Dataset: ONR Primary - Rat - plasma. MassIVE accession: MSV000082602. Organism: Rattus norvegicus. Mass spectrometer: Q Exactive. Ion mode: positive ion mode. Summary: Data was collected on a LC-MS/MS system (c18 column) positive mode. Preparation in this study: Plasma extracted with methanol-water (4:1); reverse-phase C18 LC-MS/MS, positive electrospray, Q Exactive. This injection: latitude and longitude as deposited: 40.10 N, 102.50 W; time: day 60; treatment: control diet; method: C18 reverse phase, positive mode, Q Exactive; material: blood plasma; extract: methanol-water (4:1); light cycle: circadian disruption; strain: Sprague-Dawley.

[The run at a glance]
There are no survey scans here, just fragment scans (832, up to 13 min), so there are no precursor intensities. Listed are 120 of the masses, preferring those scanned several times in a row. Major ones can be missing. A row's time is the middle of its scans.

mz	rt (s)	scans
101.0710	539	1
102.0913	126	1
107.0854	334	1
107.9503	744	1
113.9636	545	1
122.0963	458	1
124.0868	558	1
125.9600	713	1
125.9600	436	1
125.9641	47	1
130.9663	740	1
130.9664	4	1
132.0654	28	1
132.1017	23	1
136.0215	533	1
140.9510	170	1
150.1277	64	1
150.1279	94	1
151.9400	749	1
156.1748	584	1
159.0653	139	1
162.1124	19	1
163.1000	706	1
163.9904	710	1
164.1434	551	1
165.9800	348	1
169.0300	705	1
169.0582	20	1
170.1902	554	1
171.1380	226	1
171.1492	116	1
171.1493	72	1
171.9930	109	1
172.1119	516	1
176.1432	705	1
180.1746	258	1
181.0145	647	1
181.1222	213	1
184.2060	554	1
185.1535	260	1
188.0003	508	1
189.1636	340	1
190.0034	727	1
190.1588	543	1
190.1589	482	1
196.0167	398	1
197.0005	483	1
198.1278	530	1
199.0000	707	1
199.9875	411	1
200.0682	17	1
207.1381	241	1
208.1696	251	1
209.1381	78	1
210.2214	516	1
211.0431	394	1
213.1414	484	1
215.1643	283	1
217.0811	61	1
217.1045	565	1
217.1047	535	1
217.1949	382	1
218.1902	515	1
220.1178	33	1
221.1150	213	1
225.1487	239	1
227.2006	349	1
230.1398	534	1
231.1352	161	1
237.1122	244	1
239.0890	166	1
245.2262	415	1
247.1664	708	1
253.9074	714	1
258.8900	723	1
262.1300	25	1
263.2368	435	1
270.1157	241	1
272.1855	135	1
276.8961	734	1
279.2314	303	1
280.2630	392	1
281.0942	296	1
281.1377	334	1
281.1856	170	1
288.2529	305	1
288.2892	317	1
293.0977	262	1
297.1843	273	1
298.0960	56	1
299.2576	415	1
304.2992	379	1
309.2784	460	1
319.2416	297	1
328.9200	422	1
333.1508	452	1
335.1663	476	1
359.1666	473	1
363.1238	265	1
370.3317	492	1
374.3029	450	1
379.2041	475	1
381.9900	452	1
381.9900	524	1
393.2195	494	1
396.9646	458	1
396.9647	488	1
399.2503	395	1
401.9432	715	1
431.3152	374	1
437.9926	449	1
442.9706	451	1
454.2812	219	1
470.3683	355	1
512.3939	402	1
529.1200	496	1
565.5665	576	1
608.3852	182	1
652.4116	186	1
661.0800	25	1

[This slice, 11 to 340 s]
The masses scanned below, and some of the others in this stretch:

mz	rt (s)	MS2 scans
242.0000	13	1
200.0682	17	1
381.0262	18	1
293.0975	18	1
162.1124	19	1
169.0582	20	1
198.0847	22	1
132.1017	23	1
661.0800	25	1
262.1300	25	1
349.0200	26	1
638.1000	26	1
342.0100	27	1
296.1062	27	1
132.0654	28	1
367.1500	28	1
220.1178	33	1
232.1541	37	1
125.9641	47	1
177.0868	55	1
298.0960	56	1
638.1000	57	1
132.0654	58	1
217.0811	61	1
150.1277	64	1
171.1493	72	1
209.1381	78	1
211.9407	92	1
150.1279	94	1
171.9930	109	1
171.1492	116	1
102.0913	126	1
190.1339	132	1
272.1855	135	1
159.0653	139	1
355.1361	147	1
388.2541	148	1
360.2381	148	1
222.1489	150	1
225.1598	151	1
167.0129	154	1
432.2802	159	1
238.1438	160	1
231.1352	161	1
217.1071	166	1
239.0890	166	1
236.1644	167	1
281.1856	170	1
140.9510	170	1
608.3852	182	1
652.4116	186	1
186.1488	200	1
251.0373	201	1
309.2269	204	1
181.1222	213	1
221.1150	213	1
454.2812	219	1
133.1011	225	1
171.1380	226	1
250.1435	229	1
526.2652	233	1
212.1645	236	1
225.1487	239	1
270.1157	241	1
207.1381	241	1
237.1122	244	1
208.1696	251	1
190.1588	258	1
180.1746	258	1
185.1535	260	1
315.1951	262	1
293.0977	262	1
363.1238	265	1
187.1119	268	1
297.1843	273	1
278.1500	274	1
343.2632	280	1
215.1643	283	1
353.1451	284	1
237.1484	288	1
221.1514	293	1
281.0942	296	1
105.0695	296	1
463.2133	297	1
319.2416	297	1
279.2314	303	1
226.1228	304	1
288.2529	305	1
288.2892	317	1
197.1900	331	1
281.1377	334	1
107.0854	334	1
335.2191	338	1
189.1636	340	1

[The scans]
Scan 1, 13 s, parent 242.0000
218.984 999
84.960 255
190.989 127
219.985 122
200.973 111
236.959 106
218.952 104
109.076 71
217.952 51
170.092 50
Reads as inorganic or metal-containing ion.

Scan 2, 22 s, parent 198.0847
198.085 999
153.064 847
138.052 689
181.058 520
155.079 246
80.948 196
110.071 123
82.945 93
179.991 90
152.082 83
C6H13N3O3, [M+Na]+: Citrulline or an isomer (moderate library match). NC(=O)NCCCC(N)C(=O)O. Class: Organic acids and derivatives / Carboxylic acids and derivatives.
Fragment ions:
138.052 = C5H9NNaO2+
153.064 = C5H10N2NaO2+
155.079 = C5H12N2NaO2+
181.058 = C6H10N2NaO3+
198.085 = precursor

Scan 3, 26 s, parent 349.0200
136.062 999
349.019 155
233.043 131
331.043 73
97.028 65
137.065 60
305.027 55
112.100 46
Formula: undetermined. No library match.

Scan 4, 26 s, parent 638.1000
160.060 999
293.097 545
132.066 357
Formula: undetermined. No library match.

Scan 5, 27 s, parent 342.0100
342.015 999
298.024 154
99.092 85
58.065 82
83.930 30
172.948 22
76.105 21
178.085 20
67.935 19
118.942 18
Formula: undetermined. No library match.

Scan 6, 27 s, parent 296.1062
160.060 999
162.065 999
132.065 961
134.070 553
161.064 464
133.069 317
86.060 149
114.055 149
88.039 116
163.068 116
Formula: undetermined. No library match.

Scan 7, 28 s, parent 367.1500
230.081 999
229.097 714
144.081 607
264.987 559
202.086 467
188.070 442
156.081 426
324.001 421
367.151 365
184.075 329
Ranked ion formulas (unconfirmed): C17H23N2O7+, score 0.32. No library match.

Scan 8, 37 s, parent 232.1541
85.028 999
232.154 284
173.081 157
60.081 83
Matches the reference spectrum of CAR 4:0: C11H22NO4, ion [M]+. The spectrum gives chain length, not branching or attachment site. Belongs to acylcarnitine.
Fragment ions:
60.081 = C3H10N+
85.028 = C4H5O2+
173.081 = C8H13O4+
232.154 = precursor

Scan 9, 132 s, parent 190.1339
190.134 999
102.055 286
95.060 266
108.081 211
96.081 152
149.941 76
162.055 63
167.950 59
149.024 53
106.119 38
C11H16N3+; most likely C11H15N3 as [M+H]+. No structure assigned.
Fragment ions:
95.060 = C5H7N2+
96.081 = C6H10N+
108.081 = C7H10N+
190.134 = precursor
Ranked candidates for C11H15N3 [M+H]+:
5-[2-(2,5-dimethylpyrrol-1-yl)ethyl]-1H-imidazole, Cc1ccc(C)n1CCc1cnc[nH]1, p=0.41
not listed, p=0.59

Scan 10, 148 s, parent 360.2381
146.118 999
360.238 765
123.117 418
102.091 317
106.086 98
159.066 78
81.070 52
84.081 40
The ion is C18H34NO6+.
Fragment ions:
81.070 = C6H9+
84.081 = C5H10N+
102.091 = C5H12NO+
106.086 = C4H12NO2+
123.117 = C9H15+
146.118 = C7H16NO2+
159.066 = C7H11O4+
360.238 = precursor

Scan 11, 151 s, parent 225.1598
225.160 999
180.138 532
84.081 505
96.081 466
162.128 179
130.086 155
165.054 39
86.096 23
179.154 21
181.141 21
The ion is C12H21N2O2+. Likely class: Carboxylic acids and derivatives.
Fragment ions:
84.081 = C5H10N+
86.096 = C5H12N+
96.081 = C6H10N+
130.086 = C6H12NO2+
162.128 = C11H16N+
180.138 = C11H18NO+
225.160 = precursor

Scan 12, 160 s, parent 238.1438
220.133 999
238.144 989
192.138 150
C13H20NO3+; most likely C13H19NO3 as [M+H]+. No structure assigned.
Fragment ions:
192.138 = C12H18NO+
220.133 = C13H18NO2+
238.144 = precursor

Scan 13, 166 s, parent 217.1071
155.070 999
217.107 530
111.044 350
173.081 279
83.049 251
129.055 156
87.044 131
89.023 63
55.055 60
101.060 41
C10H17O5+; most likely C10H16O5 as [M+H]+. No structure assigned.
Fragment ions:
55.055 = C4H7+
83.049 = C5H7O+
87.044 = C4H7O2+
89.023 = C3H5O3+
101.060 = C5H9O2+
111.044 = C6H7O2+
129.055 = C6H9O3+
155.070 = C8H11O3+
173.081 = C8H13O4+
217.107 = precursor

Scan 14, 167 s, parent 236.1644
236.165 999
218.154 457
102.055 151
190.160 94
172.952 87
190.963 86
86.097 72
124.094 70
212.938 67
The ion is C14H22NO2+.
Fragment ions:
86.097 = C5H12N+
102.055 = C4H8NO2+
190.160 = C13H20N+
218.154 = C14H20NO+
236.165 = precursor
Ranked candidates for C14H21NO2 [M+H]+:
N,O-Didesmethyltramadol, CNCC1CCCCC1(O)c1cccc(O)c1, p=0.21
not listed, p=0.79

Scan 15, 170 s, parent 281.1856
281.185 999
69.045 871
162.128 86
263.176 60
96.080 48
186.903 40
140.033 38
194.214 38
C15H25N2O3+; most likely C15H24N2O3 as [M+H]+. No structure assigned.
Fragment ions:
69.045 = C3H5N2+
96.080 = C6H10N+
140.033 = C6H6NO3+
162.128 = C11H16N+
263.176 = C15H23N2O2+
281.185 = precursor

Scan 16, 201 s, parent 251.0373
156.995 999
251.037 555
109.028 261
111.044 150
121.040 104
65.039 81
Bisphenol S, C12H10O4S, [M+H]+, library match (level 2). SMILES O=S(=O)(c1ccc(O)cc1)c1ccc(O)cc1 Regioisomers cannot be ruled out by MS2. Compound class: Benzenoids / Benzene and substituted derivatives.
Fragment ions:
65.039 = C5H5+
109.028 = C6H5O2+
111.044 = C6H7O2+
156.995 = C6H5O3S+ from *S(=O)(=O)c1ccc(O)cc1
251.037 = precursor

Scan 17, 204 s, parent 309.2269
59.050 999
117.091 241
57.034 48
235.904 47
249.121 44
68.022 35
C15H33O6+; most likely C15H32O6 as [M+H]+. No structure assigned. Likely class: Organooxygen compounds.
Fragment ions:
57.034 = C3H5O+
59.050 = C3H7O+
117.091 = C6H13O2+
Ranked candidates for C15H32O6 [M+H]+:
PPG (5), CC(O)COC(C)COC(C)COC(C)COC(C)CO, p=0.28
CC(O)COCC(C)OC(C)COCC(C)OC(C)CO, p=0.08
CC(O)COC(C)COCC(C)OCC(C)OCC(C)O, p=0.04
OCCCOCCCOCCCOCCCOCCCO, p=0.03
not listed, p=0.57

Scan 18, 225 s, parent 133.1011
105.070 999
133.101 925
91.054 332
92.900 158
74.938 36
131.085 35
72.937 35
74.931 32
The ion is C10H13+.
Fragment ions:
91.054 = C7H7+
105.070 = C8H9+
133.101 = precursor

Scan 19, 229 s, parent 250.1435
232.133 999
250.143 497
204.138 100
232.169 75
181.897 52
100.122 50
The ion is C14H20NO3+.
Fragment ions:
204.138 = C13H18NO+
232.133 = C14H18NO2+
250.143 = precursor

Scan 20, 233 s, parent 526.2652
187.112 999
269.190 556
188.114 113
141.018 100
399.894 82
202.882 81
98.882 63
Ranked ion formulas (unconfirmed): C26H40NO10+, score 0.17. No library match.

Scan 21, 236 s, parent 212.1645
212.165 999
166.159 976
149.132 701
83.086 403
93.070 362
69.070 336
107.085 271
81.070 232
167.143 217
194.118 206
The ion is C12H22NO2+.
Fragment ions:
69.070 = C5H9+
81.070 = C6H9+
83.086 = C6H11+
93.070 = C7H9+
107.085 = C8H11+
149.132 = C11H17+
166.159 = C11H20N+
167.143 = C11H19O+
212.165 = precursor

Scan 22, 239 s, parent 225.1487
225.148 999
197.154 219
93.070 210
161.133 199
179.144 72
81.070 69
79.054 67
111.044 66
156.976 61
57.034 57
The ion is C13H21O3+.
Fragment ions:
57.034 = C3H5O+
79.054 = C6H7+
81.070 = C6H9+
93.070 = C7H9+
111.044 = C6H7O2+
161.133 = C12H17+
197.154 = C12H21O2+
225.148 = precursor

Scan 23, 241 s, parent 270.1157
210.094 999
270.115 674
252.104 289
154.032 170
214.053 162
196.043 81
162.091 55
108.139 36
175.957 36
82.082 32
C13H20NO3S+; most likely C13H19NO3S as [M+H]+. No structure assigned.
Fragment ions:
154.032 = C7H8NOS+
162.091 = C10H12NO+
196.043 = C9H10NO2S+
210.094 = C11H16NOS+
214.053 = C9H12NO3S+
270.115 = precursor

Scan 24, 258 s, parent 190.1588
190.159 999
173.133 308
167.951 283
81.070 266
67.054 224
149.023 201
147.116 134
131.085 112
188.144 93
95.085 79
The ion is C13H20N+.
Fragment ions:
67.054 = C5H7+
81.070 = C6H9+
95.085 = C7H11+
131.085 = C10H11+
147.116 = C11H15+
173.133 = C13H17+
190.159 = precursor
Ranked candidates for C13H19N [M+H]+:
8-pentacyclo[6.4.0.02,10.03,7.04,9]dodecanylmethanamine, NCC12C3CCC4C3C3C(CCC31)C42, p=0.09
3-azapentacyclo[7.3.1.14,12.02,7.06,11]tetradecane, C1C2CC3C4CC5CC(C14)C(C2)C3N5, p=0.04
not listed, p=0.87

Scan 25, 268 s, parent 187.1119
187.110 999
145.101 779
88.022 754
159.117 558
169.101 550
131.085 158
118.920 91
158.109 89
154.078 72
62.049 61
Mass differences fit H2O to 169.101, CO to 159.117, C2H2O to 145.101. Formula: undetermined. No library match.

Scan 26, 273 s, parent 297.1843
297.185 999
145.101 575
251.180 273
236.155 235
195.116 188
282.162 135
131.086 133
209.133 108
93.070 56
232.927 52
The ion is C20H25O2+. Likely class: Prenol lipids.
Fragment ions:
93.070 = C7H9+
131.086 = C10H11+
145.101 = C11H13+
195.116 = C15H15+
209.133 = C16H17+
236.155 = C18H20+•
251.180 = C19H23+
282.162 = C19H22O2+•
297.185 = precursor

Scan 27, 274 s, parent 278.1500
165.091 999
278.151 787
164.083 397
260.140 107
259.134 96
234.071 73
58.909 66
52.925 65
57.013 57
Best ion formula, uncertain: C14H20N3O3+.
Fragment ions:
164.083 = C10H12O2+•
165.091 = C10H13O2+
260.140 = C14H18N3O2+
278.151 = precursor

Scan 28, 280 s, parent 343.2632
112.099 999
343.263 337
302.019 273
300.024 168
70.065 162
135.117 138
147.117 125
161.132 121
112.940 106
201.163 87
Formula: undetermined. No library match.

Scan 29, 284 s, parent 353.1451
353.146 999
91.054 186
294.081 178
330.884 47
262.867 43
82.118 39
Best ion formula, uncertain: C25H22P+.

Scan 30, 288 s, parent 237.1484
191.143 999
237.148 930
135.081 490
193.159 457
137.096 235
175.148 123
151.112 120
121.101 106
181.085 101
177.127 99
The ion is C14H21O3+.
Fragment ions:
121.101 = C9H13+
135.081 = C9H11O+
137.096 = C9H13O+
151.112 = C10H15O+
175.148 = C13H19+
177.127 = C12H17O+
181.085 = C10H13O3+
191.143 = C13H19O+
193.159 = C13H21O+
237.148 = precursor

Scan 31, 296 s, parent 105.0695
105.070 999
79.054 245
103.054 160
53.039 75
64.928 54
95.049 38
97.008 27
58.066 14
The ion is C8H9+.
Fragment ions:
53.039 = C4H5+
79.054 = C6H7+
105.070 = precursor

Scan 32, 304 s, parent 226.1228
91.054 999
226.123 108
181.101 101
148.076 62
The ion is C15H16NO+.
Fragment ions:
91.054 = C7H7+
148.076 = C9H10NO+
181.101 = C14H13+
226.123 = precursor

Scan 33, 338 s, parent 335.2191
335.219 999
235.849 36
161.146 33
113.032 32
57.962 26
Best ion formula, uncertain: C18H32NaO4+.

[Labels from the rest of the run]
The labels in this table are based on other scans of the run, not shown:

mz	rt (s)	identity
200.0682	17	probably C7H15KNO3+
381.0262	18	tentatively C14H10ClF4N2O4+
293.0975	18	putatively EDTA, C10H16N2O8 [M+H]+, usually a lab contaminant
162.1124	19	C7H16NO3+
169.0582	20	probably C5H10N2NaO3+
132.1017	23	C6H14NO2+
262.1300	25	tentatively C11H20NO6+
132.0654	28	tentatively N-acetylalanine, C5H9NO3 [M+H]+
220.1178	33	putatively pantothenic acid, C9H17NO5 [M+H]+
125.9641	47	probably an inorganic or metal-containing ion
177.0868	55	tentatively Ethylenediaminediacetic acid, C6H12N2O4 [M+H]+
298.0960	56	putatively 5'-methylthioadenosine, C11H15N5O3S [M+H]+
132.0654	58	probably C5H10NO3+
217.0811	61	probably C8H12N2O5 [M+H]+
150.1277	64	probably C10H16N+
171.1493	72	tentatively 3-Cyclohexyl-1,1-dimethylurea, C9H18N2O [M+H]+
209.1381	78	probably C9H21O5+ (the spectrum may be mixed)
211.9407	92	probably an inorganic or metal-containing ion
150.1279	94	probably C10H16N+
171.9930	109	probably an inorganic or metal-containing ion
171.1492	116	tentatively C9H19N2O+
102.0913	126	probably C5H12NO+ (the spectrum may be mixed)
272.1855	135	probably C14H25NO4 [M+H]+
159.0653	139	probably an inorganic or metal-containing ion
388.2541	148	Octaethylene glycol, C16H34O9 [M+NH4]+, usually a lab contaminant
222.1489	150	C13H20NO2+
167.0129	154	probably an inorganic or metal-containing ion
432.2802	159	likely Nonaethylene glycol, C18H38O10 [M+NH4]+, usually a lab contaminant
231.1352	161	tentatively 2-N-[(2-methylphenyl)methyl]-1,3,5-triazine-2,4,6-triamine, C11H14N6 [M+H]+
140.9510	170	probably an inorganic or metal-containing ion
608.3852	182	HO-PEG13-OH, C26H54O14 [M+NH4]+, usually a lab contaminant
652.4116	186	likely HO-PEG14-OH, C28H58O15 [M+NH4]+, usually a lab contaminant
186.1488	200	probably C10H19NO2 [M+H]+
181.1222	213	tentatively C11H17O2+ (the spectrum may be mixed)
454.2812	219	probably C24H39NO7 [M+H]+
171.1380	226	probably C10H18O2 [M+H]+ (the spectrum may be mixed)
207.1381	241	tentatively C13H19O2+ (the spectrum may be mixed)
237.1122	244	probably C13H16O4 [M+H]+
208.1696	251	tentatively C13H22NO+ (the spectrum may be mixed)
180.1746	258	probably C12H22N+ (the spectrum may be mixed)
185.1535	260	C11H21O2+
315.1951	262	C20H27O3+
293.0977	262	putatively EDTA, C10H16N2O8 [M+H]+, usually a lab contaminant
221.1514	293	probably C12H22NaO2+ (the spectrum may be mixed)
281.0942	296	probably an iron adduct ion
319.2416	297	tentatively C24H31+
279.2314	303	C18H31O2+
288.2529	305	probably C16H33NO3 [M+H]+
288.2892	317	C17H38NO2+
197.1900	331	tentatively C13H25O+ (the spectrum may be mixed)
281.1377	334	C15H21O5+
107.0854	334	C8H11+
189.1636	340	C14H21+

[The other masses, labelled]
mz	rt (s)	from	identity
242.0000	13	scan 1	probably an inorganic or metal-containing ion
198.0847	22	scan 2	tentatively Citrulline or an isomer, C6H13N3O3 [M+Na]+
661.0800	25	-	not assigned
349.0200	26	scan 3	not assigned
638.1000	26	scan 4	not assigned
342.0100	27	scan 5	not assigned
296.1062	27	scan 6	not assigned
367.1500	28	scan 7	not assigned
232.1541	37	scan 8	putatively CAR 4:0, C11H22NO4 [M]+
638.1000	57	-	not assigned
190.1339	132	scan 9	probably C11H15N3 [M+H]+
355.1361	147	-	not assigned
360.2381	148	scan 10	C18H34NO6+
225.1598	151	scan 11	C12H21N2O2+
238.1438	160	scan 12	probably C13H19NO3 [M+H]+
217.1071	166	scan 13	probably C10H16O5 [M+H]+
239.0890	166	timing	probably [M+Na]+ of the molecule that gives 217.1071 (C10H16O5)
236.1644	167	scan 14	C14H22NO2+
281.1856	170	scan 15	probably C15H24N2O3 [M+H]+
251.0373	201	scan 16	putatively Bisphenol S, C12H10O4S [M+H]+, usually a lab contaminant
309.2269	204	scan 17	probably C15H32O6 [M+H]+
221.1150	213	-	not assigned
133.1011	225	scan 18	C10H13+
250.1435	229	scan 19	C14H20NO3+
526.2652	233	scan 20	not assigned
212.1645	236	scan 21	C12H22NO2+
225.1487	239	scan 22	C13H21O3+
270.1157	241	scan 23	probably C13H19NO3S [M+H]+
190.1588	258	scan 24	C13H20N+
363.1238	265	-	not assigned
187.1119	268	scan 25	not assigned
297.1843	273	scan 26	C20H25O2+
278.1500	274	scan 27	tentatively C14H20N3O3+
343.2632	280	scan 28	not assigned
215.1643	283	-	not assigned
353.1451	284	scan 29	tentatively C25H22P+
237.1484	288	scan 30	C14H21O3+
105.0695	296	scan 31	C8H9+
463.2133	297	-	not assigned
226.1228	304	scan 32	C15H16NO+
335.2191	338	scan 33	tentatively C18H32NaO4+

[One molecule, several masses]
- At 166 s, 2 masses probably come from one molecule, C10H16O5: 217.1071 [M+H]+ and 239.0890 [M+Na]+.